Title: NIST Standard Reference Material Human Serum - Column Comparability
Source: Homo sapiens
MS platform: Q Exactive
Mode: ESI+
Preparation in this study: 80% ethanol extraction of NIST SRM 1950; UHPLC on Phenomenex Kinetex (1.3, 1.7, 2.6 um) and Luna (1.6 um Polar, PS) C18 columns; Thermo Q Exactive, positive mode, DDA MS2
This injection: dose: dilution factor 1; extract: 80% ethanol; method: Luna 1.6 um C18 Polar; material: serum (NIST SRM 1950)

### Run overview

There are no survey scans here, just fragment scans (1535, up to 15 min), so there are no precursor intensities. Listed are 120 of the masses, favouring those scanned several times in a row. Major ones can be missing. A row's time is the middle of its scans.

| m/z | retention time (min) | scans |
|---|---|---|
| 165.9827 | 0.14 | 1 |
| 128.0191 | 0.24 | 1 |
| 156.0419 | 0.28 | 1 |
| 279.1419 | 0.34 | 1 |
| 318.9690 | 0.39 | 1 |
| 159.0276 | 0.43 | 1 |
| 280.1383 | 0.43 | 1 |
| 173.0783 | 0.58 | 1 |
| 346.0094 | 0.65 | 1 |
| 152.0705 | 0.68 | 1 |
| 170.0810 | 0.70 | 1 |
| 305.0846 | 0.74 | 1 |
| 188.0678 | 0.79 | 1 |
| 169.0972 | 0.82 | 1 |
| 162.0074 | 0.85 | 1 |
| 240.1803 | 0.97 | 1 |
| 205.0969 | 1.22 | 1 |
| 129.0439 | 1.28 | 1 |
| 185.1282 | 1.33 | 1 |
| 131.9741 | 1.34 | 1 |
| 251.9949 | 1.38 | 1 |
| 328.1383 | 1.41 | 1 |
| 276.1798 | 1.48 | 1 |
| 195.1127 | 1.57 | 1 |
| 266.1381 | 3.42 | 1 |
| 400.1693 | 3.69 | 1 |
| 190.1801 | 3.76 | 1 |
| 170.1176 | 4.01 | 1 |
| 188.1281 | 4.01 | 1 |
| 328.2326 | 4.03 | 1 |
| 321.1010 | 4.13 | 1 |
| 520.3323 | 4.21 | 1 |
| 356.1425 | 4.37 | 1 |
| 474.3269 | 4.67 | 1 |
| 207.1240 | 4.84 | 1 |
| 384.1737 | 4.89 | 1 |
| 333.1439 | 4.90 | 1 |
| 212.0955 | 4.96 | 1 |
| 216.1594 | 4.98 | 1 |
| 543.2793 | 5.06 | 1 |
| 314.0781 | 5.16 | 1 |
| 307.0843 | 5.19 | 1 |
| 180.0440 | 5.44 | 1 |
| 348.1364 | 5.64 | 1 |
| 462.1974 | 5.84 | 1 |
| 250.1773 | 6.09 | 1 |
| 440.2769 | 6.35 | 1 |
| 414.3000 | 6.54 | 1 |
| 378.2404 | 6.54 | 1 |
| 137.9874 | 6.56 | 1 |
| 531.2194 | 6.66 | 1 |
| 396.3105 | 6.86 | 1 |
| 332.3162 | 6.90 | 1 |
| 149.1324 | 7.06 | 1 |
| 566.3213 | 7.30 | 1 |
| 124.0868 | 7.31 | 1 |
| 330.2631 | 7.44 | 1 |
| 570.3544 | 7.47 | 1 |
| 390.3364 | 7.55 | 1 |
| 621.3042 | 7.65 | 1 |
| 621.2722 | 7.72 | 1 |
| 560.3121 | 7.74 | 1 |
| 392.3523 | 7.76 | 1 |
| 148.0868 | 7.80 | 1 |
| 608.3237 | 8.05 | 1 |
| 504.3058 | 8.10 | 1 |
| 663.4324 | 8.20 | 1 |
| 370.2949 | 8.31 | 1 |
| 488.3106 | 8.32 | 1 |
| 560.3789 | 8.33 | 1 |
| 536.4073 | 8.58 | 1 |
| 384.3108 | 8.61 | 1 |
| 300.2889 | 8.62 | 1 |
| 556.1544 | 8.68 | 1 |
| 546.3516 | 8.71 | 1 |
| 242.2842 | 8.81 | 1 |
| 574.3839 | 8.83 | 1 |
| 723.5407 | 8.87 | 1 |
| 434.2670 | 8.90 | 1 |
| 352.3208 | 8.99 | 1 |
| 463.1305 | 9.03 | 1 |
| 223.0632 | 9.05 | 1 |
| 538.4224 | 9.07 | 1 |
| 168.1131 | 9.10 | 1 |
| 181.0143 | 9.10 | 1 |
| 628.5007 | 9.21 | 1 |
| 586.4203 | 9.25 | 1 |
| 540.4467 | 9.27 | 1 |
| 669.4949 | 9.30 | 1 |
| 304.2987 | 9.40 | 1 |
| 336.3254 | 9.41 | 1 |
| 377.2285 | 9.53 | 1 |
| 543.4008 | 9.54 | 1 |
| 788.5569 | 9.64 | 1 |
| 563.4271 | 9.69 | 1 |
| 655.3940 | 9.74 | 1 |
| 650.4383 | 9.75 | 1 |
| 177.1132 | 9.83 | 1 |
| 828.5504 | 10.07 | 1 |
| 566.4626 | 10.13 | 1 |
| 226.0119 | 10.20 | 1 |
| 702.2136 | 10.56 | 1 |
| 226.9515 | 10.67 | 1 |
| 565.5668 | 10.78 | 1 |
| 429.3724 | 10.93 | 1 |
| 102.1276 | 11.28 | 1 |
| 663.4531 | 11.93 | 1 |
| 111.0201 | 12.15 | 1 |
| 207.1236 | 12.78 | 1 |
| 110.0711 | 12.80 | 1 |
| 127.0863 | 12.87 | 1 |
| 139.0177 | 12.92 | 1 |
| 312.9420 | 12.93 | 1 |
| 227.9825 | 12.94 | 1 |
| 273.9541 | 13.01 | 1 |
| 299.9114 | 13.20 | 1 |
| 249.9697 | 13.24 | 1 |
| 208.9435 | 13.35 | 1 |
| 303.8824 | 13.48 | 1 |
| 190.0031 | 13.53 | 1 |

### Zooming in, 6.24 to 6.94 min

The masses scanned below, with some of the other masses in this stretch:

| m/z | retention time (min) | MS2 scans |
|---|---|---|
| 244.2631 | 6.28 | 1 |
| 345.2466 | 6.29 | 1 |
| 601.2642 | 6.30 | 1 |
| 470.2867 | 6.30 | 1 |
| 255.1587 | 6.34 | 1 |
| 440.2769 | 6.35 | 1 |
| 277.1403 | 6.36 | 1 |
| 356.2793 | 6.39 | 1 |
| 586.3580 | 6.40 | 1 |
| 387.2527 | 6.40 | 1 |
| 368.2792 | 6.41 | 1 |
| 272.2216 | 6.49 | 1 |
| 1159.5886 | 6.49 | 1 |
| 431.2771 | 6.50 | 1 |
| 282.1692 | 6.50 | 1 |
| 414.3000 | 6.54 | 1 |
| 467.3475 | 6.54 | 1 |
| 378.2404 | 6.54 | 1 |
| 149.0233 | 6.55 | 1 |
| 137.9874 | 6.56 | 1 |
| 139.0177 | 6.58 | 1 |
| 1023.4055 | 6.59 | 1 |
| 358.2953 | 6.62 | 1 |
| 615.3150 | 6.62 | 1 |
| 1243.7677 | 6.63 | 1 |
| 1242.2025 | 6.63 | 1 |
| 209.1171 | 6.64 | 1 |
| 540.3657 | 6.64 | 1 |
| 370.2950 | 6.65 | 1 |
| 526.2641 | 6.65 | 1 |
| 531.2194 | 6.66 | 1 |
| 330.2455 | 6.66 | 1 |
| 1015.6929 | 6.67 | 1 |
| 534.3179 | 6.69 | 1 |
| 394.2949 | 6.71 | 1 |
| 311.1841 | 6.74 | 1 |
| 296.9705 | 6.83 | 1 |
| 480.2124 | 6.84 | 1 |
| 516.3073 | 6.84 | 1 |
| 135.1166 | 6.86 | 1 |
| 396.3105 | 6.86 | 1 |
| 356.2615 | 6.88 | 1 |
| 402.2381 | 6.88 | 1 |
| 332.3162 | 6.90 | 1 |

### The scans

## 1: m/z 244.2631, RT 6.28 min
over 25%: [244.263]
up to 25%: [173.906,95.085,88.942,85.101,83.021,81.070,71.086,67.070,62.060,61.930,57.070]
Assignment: Ion C15H34NO+, likely [M+H]+ of C15H33NO; structure open. (p = 0.77).
Assigned peaks:
m/z 57.070 C4H9+ (loss of C11H25NO)
m/z 62.060 C2H8NO+ (loss of C13H26)
m/z 71.086 C5H11+ (loss of C10H23NO)
m/z 81.070 C6H9+
m/z 85.101 C6H13+ (loss of C9H21NO)
m/z 95.085 C7H11+
m/z 244.263 C15H34NO+ precursor
Possible structures for C15H33NO [M+H]+ (probability):
2-(tridecan-2-ylamino)ethanol, CCCCCCCCCCCC(C)NCCO 16%
something else 84%

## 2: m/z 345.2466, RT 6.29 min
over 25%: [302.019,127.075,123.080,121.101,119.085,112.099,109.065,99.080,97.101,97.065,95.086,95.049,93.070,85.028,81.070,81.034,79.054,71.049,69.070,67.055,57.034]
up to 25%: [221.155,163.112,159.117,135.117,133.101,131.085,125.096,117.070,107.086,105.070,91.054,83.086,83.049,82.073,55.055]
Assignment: Ion C18H34NO5+, likely [M+NH4]+ of C18H30O5; structure open. The selected precursor is its M+1 isotope peak. (p = 0.71)

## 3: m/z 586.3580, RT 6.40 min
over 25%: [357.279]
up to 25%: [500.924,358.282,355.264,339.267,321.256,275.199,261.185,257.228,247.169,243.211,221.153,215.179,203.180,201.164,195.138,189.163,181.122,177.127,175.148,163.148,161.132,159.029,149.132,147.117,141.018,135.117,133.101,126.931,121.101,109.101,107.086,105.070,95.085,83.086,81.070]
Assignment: Ion C30H52NO10+, likely [M+NH4]+ of C30H48O10; structure open. (p = 0.99).
Assigned peaks:
m/z 81.070 C6H9+
m/z 95.085 C7H11+
m/z 109.101 C8H13+
m/z 135.117 C10H15+
m/z 141.018 C6H5O4+
m/z 149.132 C11H17+
m/z 161.132 C12H17+
m/z 175.148 C13H19+
m/z 189.163 C14H21+
m/z 195.138 C12H19O2+
m/z 201.164 C15H21+
m/z 215.179 C16H23+
m/z 247.169 C16H23O2+
m/z 357.279 C24H37O2+
Possible structures for C30H48O10 [M+NH4]+ (probability):
CC(CCC(=O)O)C1CCC2C3C(O)CC4CC(OC5OC(C(=O)O)C(O)C(O)C5O)CCC4(C)C3CCC12C 14%
chenodeoxycholoyl-24-O-(beta-glucuronate), CC(CCC(=O)OC1OC(C(=O)O)C(O)C(O)C1O)C1CCC2C3C(O)CC4CC(O)CCC4(C)C3CCC12C 11%
hyodeoxycholate 6-O-(beta-glucuronate), CC(CCC(=O)O)C1CCC2C3CC(OC4OC(C(=O)O)C(O)C(O)C4O)C4CC(O)CCC4(C)C3CCC12C 6%
deoxycholic acid 3-glucuronide, CC(CCC(=O)O)C1CCC2C3CCC4CC(OC5OC(C(=O)O)C(O)C(O)C5O)CCC4(C)C3CC(O)C12C 5%
something else 64%

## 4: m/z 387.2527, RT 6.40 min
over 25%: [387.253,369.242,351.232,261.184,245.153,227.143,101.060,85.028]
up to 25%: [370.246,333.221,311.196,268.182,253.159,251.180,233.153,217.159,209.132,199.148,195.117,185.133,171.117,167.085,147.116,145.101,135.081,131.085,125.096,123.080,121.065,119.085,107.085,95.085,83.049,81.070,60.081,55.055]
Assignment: The ion is C24H35O4+. (p = 1.00).
Assigned peaks:
m/z 55.055 C4H7+
m/z 81.070 C6H9+
m/z 83.049 C5H7O+
m/z 85.028 C4H5O2+
m/z 95.085 C7H11+
m/z 101.060 C5H9O2+
m/z 107.085 C8H11+
m/z 119.085 C9H11+
m/z 121.065 C8H9O+
m/z 123.080 C8H11O+
m/z 125.096 C8H13O+
m/z 131.085 C10H11+
m/z 135.081 C9H11O+
m/z 145.101 C11H13+
m/z 147.116 C11H15+
m/z 167.085 C13H11+
m/z 171.117 C13H15+
m/z 185.133 C14H17+
m/z 195.117 C15H15+ (loss of C9H20O4)
m/z 199.148 C15H19+ (loss of C9H16O4)
m/z 209.132 C16H17+ (loss of C8H18O4)
m/z 217.159 C15H21O+ (loss of C9H14O3)
m/z 227.143 C16H19O+ (loss of C8H16O3)
m/z 233.153 C15H21O2+ (loss of C9H14O2)
m/z 245.153 C16H21O2+ (loss of C8H14O2)
m/z 251.180 C19H23+ (loss of C5H12O4)
m/z 253.159 C18H21O+ (loss of C6H14O3)
m/z 261.184 C17H25O2+ (loss of C7H10O2)
m/z 268.182 C19H24O+•
m/z 333.221 C24H29O+ (loss of 3 H2O)
m/z 351.232 C24H31O2+ (loss of 2 H2O)
m/z 369.242 C24H33O3+ (loss of H2O)
m/z 387.253 C24H35O4+ precursor

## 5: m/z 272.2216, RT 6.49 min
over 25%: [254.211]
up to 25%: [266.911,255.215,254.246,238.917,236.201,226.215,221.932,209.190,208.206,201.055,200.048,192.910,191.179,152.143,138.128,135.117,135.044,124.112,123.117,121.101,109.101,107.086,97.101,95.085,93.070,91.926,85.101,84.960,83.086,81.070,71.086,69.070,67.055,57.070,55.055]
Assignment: Ion C15H30NO3+, likely [M+H]+ of C15H29NO3; structure open. (p = 0.94).
Assigned peaks:
m/z 69.070 C5H9+
m/z 81.070 C6H9+ (loss of C9H21NO3)
m/z 95.085 C7H11+ (loss of C8H19NO3)
m/z 109.101 C8H13+ (loss of C7H17NO3)
m/z 135.117 C10H15+
m/z 138.128 C9H16N+ (loss of C6H14O3)
m/z 152.143 C10H18N+ (loss of C5H12O3)
m/z 191.179 C14H23+
m/z 208.206 C14H26N+ (loss of CH2O2 + H2O)
m/z 236.201 C15H26NO+ (loss of 2 H2O)
m/z 254.211 C15H28NO2+ (loss of H2O)
Possible structures for C15H29NO3 [M+H]+ (probability):
15-amino-15-oxopentadecanoic acid, NC(=O)CCCCCCCCCCCCCC(=O)O (in silico) 16%
something else 84%

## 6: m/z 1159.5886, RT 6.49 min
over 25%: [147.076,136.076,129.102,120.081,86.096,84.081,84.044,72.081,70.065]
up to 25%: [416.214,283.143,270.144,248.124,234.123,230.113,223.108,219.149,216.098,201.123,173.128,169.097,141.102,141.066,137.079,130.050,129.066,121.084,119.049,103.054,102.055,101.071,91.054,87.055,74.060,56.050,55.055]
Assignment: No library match. No formula scored well. Fragments with one fitting formula: 173.128 C8H17N2O2+, 169.097 C8H13N2O2+, 147.076 C5H11N2O3+, 141.102 C7H13N2O+, 136.076 C8H10NO+, 130.050 C5H8NO3+, 129.102 C6H13N2O+, 120.081 C8H10N+, 102.055 C4H8NO2+, 101.071 C4H9N2O+, 91.054 C7H7+, 86.096 C5H12N+, 84.081 C5H10N+, 84.044 C4H6NO+, 74.060 C3H8NO+, 72.081 C4H10N+, 70.065 C4H8N+, 55.055 C4H7+.

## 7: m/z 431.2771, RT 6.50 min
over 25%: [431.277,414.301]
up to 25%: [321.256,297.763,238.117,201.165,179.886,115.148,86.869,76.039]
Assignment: Tentative composition C24H40NaO5+. Another ion of the same compound would help confirm this.

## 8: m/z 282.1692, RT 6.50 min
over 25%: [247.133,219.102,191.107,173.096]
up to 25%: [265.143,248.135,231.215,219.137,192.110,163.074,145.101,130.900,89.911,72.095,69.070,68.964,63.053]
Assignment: Ion C15H24NO4+, likely [M+NH4]+ of C15H20O4; structure open. (p = 0.99).
Assigned peaks:
m/z 145.101 C11H13+ (loss of C4H11NO4)
m/z 163.074 C10H11O2+ (loss of C5H13NO2)
m/z 173.096 C12H13O+
m/z 191.107 C12H15O2+ (loss of C3H9NO2)
m/z 219.102 C13H15O3+
m/z 219.137 C14H19O2+ (loss of CH5NO2)
m/z 247.133 C15H19O3+ (loss of H2O + NH3)
Possible structures for C15H20O4 [M+NH4]+ (probability):
2-[4-(3-ethoxy-2-methyl-3-oxopropyl)phenyl]propanoic acid, CCOC(=O)C(C)Cc1ccc(C(C)C(=O)O)cc1 23%
something else 77%

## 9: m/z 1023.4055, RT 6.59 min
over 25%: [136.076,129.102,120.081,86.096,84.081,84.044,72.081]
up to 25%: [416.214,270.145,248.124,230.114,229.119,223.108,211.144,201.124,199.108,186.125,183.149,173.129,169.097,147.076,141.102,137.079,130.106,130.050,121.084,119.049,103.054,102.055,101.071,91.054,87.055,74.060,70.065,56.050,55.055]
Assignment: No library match. No formula scored well. Fragments with one fitting formula: 169.097 C8H13N2O2+, 147.076 C5H11N2O3+, 136.076 C8H10NO+, 130.050 C5H8NO3+, 129.102 C6H13N2O+, 120.081 C8H10N+, 102.055 C4H8NO2+, 101.071 C4H9N2O+, 91.054 C7H7+, 87.055 C3H7N2O+, 86.096 C5H12N+, 84.081 C5H10N+, 84.044 C4H6NO+, 74.060 C3H8NO+, 72.081 C4H10N+, 70.065 C4H8N+, 55.055 C4H7+.

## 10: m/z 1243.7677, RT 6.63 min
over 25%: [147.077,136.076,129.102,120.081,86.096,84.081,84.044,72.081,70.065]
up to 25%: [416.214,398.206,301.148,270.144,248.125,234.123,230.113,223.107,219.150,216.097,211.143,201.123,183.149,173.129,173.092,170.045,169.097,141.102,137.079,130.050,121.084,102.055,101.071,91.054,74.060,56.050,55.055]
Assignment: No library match. No formula scored well. Fragments with one fitting formula: 173.129 C8H17N2O2+, 170.045 C7H8NO4+, 169.097 C8H13N2O2+, 147.077 C5H11N2O3+, 141.102 C7H13N2O+, 136.076 C8H10NO+, 130.050 C5H8NO3+, 129.102 C6H13N2O+, 120.081 C8H10N+, 101.071 C4H9N2O+, 91.054 C7H7+, 86.096 C5H12N+, 84.081 C5H10N+, 84.044 C4H6NO+, 74.060 C3H8NO+, 72.081 C4H10N+, 70.065 C4H8N+.

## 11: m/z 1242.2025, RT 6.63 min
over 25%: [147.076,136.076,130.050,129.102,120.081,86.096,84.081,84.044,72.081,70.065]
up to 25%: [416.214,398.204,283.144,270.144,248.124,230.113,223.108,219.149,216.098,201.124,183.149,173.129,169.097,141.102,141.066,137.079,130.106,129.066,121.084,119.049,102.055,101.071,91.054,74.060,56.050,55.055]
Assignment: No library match. No formula scored well. Fragments with one fitting formula: 173.129 C8H17N2O2+, 169.097 C8H13N2O2+, 147.076 C5H11N2O3+, 141.102 C7H13N2O+, 141.066 C6H9N2O2+, 136.076 C8H10NO+, 130.050 C5H8NO3+, 129.102 C6H13N2O+, 120.081 C8H10N+, 102.055 C4H8NO2+, 101.071 C4H9N2O+, 91.054 C7H7+, 86.096 C5H12N+, 84.081 C5H10N+, 84.044 C4H6NO+, 74.060 C3H8NO+, 72.081 C4H10N+, 70.065 C4H8N+, 56.050 C3H6N+.

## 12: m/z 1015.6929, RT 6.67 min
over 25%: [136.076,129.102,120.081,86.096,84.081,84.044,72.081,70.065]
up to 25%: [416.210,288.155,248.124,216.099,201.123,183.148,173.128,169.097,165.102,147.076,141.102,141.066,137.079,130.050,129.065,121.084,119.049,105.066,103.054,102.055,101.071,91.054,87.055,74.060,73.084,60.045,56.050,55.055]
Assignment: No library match. No formula scored well. Fragments with one fitting formula: 173.128 C8H17N2O2+, 169.097 C8H13N2O2+, 147.076 C5H11N2O3+, 141.102 C7H13N2O+, 136.076 C8H10NO+, 130.050 C5H8NO3+, 129.102 C6H13N2O+, 120.081 C8H10N+, 102.055 C4H8NO2+, 101.071 C4H9N2O+, 91.054 C7H7+, 87.055 C3H7N2O+, 86.096 C5H12N+, 84.081 C5H10N+, 84.044 C4H6NO+, 74.060 C3H8NO+, 72.081 C4H10N+, 70.065 C4H8N+, 55.055 C4H7+.

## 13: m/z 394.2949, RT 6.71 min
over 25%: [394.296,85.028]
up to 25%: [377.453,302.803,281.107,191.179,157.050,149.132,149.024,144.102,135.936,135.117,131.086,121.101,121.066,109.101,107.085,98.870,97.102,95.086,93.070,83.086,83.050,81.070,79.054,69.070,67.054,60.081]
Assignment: The ion is C23H40NO4+. (p = 1.00).
Assigned peaks:
m/z 60.081 C3H10N+
m/z 67.054 C5H7+
m/z 79.054 C6H7+
m/z 81.070 C6H9+
m/z 85.028 C4H5O2+
m/z 93.070 C7H9+
m/z 95.086 C7H11+
m/z 107.085 C8H11+
m/z 121.101 C9H13+
m/z 135.117 C10H15+
m/z 394.296 C23H40NO4+ precursor

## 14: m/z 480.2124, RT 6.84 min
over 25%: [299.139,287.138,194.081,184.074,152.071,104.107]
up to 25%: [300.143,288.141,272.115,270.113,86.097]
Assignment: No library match. No formula scored well. Fragments with one fitting formula: 152.071 C8H10NO2+, 104.107 C5H14NO+.

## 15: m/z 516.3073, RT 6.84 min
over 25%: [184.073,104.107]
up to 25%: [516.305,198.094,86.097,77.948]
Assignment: [M+H]+ of LPC 18:4, C26H46NO7P (rule-based lipid annotation).
Assigned peaks:
m/z 86.097 C5H12N+
m/z 104.107 C5H14NO+
m/z 184.073 C5H15NO4P+
m/z 516.305 C26H47NO7P+ precursor

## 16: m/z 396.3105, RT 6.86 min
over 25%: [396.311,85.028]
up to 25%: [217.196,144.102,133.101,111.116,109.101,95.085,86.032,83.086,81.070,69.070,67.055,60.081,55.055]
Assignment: The ion is C23H42NO4+. (p = 1.00).
Assigned peaks:
m/z 60.081 C3H10N+
m/z 69.070 C5H9+
m/z 83.086 C6H11+
m/z 85.028 C4H5O2+
m/z 95.085 C7H11+
m/z 144.102 C7H14NO2+
m/z 396.311 C23H42NO4+ precursor

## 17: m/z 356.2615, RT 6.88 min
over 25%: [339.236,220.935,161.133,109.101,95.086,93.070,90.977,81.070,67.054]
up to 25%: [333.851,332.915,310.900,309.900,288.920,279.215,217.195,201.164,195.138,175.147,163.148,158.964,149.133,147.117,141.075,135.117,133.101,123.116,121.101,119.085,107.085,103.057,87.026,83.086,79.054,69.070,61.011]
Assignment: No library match. No formula scored well. Neutral losses: NH3 to 339.236. Fragments with one fitting formula: 163.148 C12H19+, 147.117 C11H15+, 135.117 C10H15+, 133.101 C10H13+, 123.116 C9H15+, 121.101 C9H13+, 119.085 C9H11+, 109.101 C8H13+, 107.085 C8H11+, 95.086 C7H11+, 93.070 C7H9+, 83.086 C6H11+, 81.070 C6H9+, 79.054 C6H7+, 69.070 C5H9+, 67.054 C5H7+.

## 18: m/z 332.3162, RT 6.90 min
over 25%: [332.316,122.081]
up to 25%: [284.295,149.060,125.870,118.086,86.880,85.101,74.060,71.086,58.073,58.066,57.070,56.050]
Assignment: The ion is C19H42NO3+. (p = 0.95).
Assigned peaks:
m/z 56.050 C3H6N+
m/z 57.070 C4H9+
m/z 58.066 C3H8N+
m/z 71.086 C5H11+
m/z 74.060 C3H8NO+
m/z 85.101 C6H13+
m/z 118.086 C5H12NO2+
m/z 122.081 C4H12NO3+
m/z 284.295 C18H38NO+ (loss of CH4O2)
m/z 332.316 C19H42NO3+ precursor
Possible structures for C19H42NO3 [M]+ (probability):
CCCCCCCCCCCCCCC[N+](O)(CCO)CCO (in silico) 15%
something else 85%

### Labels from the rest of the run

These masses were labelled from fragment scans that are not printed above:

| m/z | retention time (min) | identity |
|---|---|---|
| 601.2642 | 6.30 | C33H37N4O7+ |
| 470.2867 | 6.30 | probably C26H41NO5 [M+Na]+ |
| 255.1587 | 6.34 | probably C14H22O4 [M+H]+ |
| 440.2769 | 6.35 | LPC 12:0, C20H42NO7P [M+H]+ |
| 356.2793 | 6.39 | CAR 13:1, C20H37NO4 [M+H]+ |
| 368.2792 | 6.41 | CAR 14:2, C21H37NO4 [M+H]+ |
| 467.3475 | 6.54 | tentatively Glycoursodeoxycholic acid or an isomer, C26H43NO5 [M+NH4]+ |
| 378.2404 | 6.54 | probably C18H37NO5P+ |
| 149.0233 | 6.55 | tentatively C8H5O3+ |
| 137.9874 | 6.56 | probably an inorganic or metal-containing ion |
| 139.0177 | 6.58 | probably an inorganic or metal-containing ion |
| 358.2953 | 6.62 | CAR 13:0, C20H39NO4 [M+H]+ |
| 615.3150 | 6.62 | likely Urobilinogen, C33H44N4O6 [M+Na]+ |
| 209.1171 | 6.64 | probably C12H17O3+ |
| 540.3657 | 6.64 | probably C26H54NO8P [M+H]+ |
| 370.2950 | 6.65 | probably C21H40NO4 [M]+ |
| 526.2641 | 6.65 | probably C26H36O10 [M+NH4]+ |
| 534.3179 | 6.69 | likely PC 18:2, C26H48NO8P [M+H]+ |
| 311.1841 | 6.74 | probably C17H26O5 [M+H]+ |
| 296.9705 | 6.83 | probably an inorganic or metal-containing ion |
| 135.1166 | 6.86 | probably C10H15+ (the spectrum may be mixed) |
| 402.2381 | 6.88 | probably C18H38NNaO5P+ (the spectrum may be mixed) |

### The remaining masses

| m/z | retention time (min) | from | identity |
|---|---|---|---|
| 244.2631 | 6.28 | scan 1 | probably C15H33NO [M+H]+ |
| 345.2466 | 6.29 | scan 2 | perhaps an isotope peak of C18H34NO5+ |
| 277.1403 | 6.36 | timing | probably [M+Na]+ of the molecule that gives 255.1587 (C14H22O4) |
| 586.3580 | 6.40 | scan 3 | probably C30H48O10 [M+NH4]+ |
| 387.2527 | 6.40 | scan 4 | C24H35O4+ |
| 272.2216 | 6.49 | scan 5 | probably C15H29NO3 [M+H]+ |
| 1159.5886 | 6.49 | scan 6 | unlabelled |
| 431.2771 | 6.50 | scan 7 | tentatively C24H40NaO5+ |
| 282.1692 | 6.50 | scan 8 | probably C15H20O4 [M+NH4]+ |
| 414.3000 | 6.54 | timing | probably [M+H-2H2O]+ of the molecule that gives 467.3475 (tentatively Glycoursodeoxycholic acid or an isomer) |
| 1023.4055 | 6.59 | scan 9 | unlabelled |
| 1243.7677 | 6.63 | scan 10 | unlabelled |
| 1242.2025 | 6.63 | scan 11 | unlabelled |
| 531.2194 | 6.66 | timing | probably [M+Na]+ of the molecule that gives 526.2641 (C26H36O10) |
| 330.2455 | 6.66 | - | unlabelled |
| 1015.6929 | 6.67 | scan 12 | unlabelled |
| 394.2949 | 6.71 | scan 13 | C23H40NO4+ |
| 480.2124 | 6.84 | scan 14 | unlabelled |
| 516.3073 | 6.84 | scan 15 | LPC 18:4, C26H46NO7P [M+H]+ |
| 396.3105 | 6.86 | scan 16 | C23H42NO4+ |
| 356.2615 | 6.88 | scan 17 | unlabelled |
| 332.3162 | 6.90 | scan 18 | C19H42NO3+ |

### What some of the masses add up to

- At 6.34 min, 2 masses probably come from one molecule, C14H22O4: 255.1587 [M+H]+ and 277.1403 [M+Na]+.
- At 6.54 min, 2 masses probably come from one molecule, tentatively Glycoursodeoxycholic acid or an isomer (C26H43NO5): 467.3475 [M+NH4]+ and 414.3000 [M+H-2H2O]+.
- At 6.65 min, 2 masses probably come from one molecule, C26H36O10: 526.2641 [M+NH4]+ and 531.2194 [M+Na]+.